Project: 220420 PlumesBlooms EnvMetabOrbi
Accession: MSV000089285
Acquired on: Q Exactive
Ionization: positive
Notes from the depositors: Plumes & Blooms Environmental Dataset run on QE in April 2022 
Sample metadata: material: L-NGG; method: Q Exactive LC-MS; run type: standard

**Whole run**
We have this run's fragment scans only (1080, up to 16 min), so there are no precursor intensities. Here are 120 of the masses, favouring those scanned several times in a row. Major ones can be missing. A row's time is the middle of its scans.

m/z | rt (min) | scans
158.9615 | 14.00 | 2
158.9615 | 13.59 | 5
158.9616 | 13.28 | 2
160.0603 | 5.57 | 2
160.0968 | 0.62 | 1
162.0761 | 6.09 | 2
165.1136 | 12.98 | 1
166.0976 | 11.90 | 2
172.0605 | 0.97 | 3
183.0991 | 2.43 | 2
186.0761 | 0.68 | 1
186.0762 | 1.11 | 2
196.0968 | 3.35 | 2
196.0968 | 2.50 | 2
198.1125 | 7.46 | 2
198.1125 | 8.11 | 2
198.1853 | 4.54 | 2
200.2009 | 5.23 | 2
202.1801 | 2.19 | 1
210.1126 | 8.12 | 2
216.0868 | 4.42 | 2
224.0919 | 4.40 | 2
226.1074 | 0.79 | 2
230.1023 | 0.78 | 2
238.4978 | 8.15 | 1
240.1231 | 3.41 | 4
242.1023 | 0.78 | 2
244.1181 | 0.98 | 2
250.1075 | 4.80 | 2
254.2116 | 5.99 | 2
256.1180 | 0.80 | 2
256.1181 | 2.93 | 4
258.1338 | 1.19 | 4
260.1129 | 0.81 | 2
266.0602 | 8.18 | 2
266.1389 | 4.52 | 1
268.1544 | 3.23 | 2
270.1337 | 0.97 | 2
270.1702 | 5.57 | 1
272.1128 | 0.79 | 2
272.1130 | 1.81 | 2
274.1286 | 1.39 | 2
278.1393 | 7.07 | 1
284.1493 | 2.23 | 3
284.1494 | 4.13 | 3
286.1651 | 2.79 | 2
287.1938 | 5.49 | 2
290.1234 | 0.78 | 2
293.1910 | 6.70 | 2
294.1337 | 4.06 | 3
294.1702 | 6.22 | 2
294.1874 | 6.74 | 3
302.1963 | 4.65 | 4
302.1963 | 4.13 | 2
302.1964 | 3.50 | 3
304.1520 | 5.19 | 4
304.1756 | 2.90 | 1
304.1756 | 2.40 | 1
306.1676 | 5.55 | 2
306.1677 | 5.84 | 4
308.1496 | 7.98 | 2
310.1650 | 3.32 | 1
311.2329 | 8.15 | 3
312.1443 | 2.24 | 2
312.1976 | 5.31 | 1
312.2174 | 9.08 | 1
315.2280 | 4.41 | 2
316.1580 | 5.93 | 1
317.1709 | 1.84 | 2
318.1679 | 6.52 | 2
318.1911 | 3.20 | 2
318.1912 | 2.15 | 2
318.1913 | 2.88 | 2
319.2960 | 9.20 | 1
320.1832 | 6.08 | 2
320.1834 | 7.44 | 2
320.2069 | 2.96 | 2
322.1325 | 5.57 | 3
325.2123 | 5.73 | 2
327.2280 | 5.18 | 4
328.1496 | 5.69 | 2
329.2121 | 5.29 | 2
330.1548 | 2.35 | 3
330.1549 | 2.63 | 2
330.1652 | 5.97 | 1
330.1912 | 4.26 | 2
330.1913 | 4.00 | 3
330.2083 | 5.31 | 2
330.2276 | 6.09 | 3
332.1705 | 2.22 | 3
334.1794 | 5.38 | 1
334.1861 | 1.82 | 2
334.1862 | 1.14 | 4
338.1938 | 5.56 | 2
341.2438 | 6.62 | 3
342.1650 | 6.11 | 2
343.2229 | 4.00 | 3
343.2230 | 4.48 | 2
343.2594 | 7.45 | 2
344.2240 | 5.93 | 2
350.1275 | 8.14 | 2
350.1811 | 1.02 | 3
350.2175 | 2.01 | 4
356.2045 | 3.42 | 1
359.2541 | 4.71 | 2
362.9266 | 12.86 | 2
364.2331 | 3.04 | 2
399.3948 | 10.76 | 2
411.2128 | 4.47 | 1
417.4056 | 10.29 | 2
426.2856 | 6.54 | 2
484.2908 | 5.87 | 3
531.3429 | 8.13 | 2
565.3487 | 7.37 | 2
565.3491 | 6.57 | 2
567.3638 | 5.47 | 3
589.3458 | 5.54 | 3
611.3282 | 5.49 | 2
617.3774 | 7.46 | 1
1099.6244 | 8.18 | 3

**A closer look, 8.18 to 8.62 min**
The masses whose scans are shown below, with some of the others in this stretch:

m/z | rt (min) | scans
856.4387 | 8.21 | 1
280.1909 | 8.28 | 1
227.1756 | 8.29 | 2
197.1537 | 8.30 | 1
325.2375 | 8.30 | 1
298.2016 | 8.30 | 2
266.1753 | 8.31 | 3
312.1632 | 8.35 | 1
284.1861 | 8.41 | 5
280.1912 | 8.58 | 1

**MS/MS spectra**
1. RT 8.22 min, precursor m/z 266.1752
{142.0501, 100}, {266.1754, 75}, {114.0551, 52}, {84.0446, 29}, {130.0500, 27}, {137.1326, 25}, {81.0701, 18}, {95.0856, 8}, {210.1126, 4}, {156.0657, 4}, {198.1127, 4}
Composition C15H24NO3+; not identified further.
Fragment ions:
- 266.1754: precursor
- 210.1126: C11H16NO3+ (C4H8 lost)
- 198.1127: C10H16NO3+ (C5H8 lost)
- 156.0657: C7H10NO3+
- 137.1326: C10H17+
- 114.0551: C5H8NO2+
- 95.0856: C7H11+
- 84.0446: C4H6NO+
- 81.0701: C6H9+

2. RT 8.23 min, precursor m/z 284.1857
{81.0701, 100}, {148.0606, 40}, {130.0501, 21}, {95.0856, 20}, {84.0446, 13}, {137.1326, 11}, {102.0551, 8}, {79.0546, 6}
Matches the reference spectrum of N-geranyl-L-glutamic acid. Formula C15H26NO4, ion [M]+, structure CC(C)=CCCC(C)=CC[NH2+]C(CCC(=O)O)C(=O)O.
Fragment ions:
- 148.0606: C5H10NO4+
- 137.1326: C10H17+
- 102.0551: C4H8NO2+
- 95.0856: C7H11+
- 84.0446: C4H6NO+
- 81.0701: C6H9+
- 79.0546: C6H7+

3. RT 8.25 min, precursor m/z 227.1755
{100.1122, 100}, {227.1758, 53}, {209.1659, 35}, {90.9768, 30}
Likely formula C12H22N2O2 ([M+H]+, ion C12H23N2O2+).
Fragment ions:
- 227.1758: precursor
- 209.1659: C12H21N2O+ (H2O lost)
- 100.1122: C6H14N+
Candidates for C12H22N2O2 [M+H]+, with the chance of each:
- 1,8-diazacyclotetradecane-2,7-dione, O=C1CCCCC(=O)NCCCCCCN1, p=60%
- something else, p=40%

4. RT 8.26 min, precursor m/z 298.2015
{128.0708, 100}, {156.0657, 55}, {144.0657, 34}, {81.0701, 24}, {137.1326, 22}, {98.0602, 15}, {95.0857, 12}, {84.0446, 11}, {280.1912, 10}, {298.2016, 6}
Likely formula C16H27NO4 ([M+H]+, ion C16H28NO4+).
Fragment ions:
- 298.2016: precursor
- 280.1912: C16H26NO3+ (H2O lost)
- 156.0657: C7H10NO3+
- 144.0657: C6H10NO3+
- 137.1326: C10H17+
- 128.0708: C6H10NO2+
- 98.0602: C5H8NO+
- 95.0857: C7H11+
- 84.0446: C4H6NO+
- 81.0701: C6H9+

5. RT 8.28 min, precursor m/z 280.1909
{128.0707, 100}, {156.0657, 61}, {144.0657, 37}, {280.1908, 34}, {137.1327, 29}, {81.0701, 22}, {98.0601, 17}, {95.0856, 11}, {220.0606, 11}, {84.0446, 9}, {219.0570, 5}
Likely formula C16H25NO3 ([M+H]+, ion C16H26NO3+).
Fragment ions:
- 280.1908: precursor
- 156.0657: C7H10NO3+
- 144.0657: C6H10NO3+
- 137.1327: C10H17+
- 128.0707: C6H10NO2+
- 98.0601: C5H8NO+
- 95.0856: C7H11+
- 84.0446: C4H6NO+
- 81.0701: C6H9+

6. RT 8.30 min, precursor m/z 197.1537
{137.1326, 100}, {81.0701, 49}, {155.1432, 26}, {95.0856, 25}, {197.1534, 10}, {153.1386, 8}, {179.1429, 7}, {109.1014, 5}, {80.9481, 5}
Composition C12H21O2+; not identified further.
Fragment ions:
- 197.1534: precursor
- 179.1429: C12H19O+ (H2O lost)
- 155.1432: C10H19O+ (C2H2O lost)
- 137.1326: C10H17+ (C2H4O2 lost)
- 109.1014: C8H13+ (C4H8O2 lost)
- 95.0856: C7H11+
- 81.0701: C6H9+

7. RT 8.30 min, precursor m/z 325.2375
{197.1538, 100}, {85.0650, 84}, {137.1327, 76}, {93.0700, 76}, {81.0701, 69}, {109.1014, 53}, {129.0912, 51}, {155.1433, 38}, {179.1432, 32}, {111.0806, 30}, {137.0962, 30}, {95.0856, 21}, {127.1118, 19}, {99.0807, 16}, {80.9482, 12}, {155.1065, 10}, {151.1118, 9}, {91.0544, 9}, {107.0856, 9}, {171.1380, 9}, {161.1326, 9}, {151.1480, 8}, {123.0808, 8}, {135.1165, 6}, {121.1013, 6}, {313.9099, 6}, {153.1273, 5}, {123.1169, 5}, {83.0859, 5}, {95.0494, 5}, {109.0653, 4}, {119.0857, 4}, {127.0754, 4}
Tentative composition C19H33O4+.
Fragment ions:
- 197.1538: C12H21O2+
- 179.1432: C12H19O+
- 171.1380: C10H19O2+
- 161.1326: C12H17+
- 155.1433: C10H19O+
- 155.1065: C9H15O2+
- 153.1273: C10H17O+
- 151.1480: C11H19+
- 151.1118: C10H15O+
- 137.1327: C10H17+
- 137.0962: C9H13O+
- 135.1165: C10H15+
- 129.0912: C7H13O2+
- 127.1118: C8H15O+
- 127.0754: C7H11O2+
- 123.1169: C9H15+
- 123.0808: C8H11O+
- 121.1013: C9H13+
- 119.0857: C9H11+
- 111.0806: C7H11O+
- 109.1014: C8H13+
- 109.0653: C7H9O+
- 107.0856: C8H11+
- 99.0807: C6H11O+
- 95.0856: C7H11+
- 95.0494: C6H7O+
- 93.0700: C7H9+
- 91.0544: C7H7+
- 85.0650: C5H9O+
- 83.0859: C6H11+
- 81.0701: C6H9+

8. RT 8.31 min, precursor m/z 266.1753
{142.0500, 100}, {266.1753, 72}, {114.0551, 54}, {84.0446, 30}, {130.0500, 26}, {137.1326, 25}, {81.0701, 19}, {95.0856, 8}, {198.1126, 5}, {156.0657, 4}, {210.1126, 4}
Composition C15H24NO3+; not identified further.
Fragment ions:
- 266.1753: precursor
- 210.1126: C11H16NO3+ (C4H8 lost)
- 198.1126: C10H16NO3+ (C5H8 lost)
- 156.0657: C7H10NO3+
- 137.1326: C10H17+
- 114.0551: C5H8NO2+
- 95.0856: C7H11+
- 84.0446: C4H6NO+
- 81.0701: C6H9+

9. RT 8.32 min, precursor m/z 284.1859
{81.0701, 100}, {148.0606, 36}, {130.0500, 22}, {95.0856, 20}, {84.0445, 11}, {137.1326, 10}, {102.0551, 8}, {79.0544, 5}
N-geranyl-L-glutamic acid, C15H26NO4, [M]+, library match (level 2). SMILES CC(C)=CCCC(C)=CC[NH2+]C(CCC(=O)O)C(=O)O. Belongs to Organic acids and derivatives > Carboxylic acids and derivatives.
Fragment ions:
- 148.0606: C5H10NO4+
- 137.1326: C10H17+
- 102.0551: C4H8NO2+
- 95.0856: C7H11+
- 84.0445: C4H6NO+
- 81.0701: C6H9+
- 79.0544: C6H7+

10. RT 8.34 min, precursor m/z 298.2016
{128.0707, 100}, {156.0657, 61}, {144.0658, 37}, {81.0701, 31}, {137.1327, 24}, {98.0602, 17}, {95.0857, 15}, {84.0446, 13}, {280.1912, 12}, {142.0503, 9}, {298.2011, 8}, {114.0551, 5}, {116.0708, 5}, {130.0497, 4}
Likely formula C16H27NO4 ([M+H]+, ion C16H28NO4+).
Fragment ions:
- 298.2011: precursor
- 280.1912: C16H26NO3+ (H2O lost)
- 156.0657: C7H10NO3+
- 144.0658: C6H10NO3+
- 137.1327: C10H17+
- 128.0707: C6H10NO2+
- 116.0708: C5H10NO2+
- 114.0551: C5H8NO2+
- 98.0602: C5H8NO+
- 95.0857: C7H11+
- 84.0446: C4H6NO+
- 81.0701: C6H9+

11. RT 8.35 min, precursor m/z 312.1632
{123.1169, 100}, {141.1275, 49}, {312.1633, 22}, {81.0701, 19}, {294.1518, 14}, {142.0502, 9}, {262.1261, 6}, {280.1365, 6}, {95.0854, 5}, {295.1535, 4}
Composition C16H26NO3S+; not identified further.
Fragment ions:
- 312.1633: precursor
- 294.1518: C16H24NO2S+ (H2O lost)
- 280.1365: C15H22NO2S+ (CH4O lost)
- 262.1261: C15H20NOS+
- 141.1275: C9H17O+
- 123.1169: C9H15+
- 95.0854: C7H11+
- 81.0701: C6H9+

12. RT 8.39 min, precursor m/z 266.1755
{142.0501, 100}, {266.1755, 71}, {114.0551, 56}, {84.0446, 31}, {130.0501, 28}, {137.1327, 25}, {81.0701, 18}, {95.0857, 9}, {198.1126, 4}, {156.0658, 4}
Composition C15H24NO3+; not identified further.
Fragment ions:
- 266.1755: precursor
- 198.1126: C10H16NO3+ (C5H8 lost)
- 156.0658: C7H10NO3+
- 137.1327: C10H17+
- 114.0551: C5H8NO2+
- 95.0857: C7H11+
- 84.0446: C4H6NO+
- 81.0701: C6H9+

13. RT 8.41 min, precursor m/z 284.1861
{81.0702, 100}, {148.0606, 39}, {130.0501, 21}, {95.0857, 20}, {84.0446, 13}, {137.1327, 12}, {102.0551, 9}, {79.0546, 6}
[M]+ of N-geranyl-L-glutamic acid (C15H26NO4); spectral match. CC(C)=CCCC(C)=CC[NH2+]C(CCC(=O)O)C(=O)O. Belongs to Organic acids and derivatives > Carboxylic acids and derivatives.
Fragment ions:
- 148.0606: C5H10NO4+
- 137.1327: C10H17+
- 102.0551: C4H8NO2+
- 95.0857: C7H11+
- 84.0446: C4H6NO+
- 81.0702: C6H9+
- 79.0546: C6H7+

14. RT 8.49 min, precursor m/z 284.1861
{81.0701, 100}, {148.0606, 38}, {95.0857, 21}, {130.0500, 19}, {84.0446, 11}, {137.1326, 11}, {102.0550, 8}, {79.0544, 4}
Level 2: N-geranyl-L-glutamic acid | C15H26NO4 | [M]+ | CC(C)=CCCC(C)=CC[NH2+]C(CCC(=O)O)C(=O)O. (Organic acids and derivatives / Carboxylic acids and derivatives).
Fragment ions:
- 148.0606: C5H10NO4+
- 137.1326: C10H17+
- 102.0550: C4H8NO2+
- 95.0857: C7H11+
- 84.0446: C4H6NO+
- 81.0701: C6H9+
- 79.0544: C6H7+

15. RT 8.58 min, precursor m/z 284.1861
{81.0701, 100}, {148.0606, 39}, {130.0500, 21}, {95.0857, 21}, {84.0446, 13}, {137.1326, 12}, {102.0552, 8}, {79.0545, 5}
Putatively N-geranyl-L-glutamic acid (C15H26NO4, [M]+): CC(C)=CCCC(C)=CC[NH2+]C(CCC(=O)O)C(=O)O.
Fragment ions:
- 148.0606: C5H10NO4+
- 137.1326: C10H17+
- 102.0552: C4H8NO2+
- 95.0857: C7H11+
- 84.0446: C4H6NO+
- 81.0701: C6H9+
- 79.0545: C6H7+

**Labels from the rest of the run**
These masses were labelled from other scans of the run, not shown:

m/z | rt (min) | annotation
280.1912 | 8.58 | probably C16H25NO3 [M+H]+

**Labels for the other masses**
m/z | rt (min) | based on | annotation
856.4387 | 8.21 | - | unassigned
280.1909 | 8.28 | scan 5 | probably C16H25NO3 [M+H]+
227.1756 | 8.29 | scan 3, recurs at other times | probably C12H22N2O2 [M+H]+ (perhaps background, or a peak's tail)
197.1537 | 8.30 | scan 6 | C12H21O2+
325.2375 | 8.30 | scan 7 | tentatively C19H33O4+
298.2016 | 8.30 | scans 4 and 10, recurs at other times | probably C16H27NO4 [M+H]+ (perhaps background, or a peak's tail)
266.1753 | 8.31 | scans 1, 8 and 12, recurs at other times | C15H24NO3+ (perhaps background, or a peak's tail)
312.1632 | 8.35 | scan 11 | C16H26NO3S+
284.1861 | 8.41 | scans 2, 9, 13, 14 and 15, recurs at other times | putatively N-geranyl-L-glutamic acid, C15H26NO4 [M]+ (perhaps background, or a peak's tail)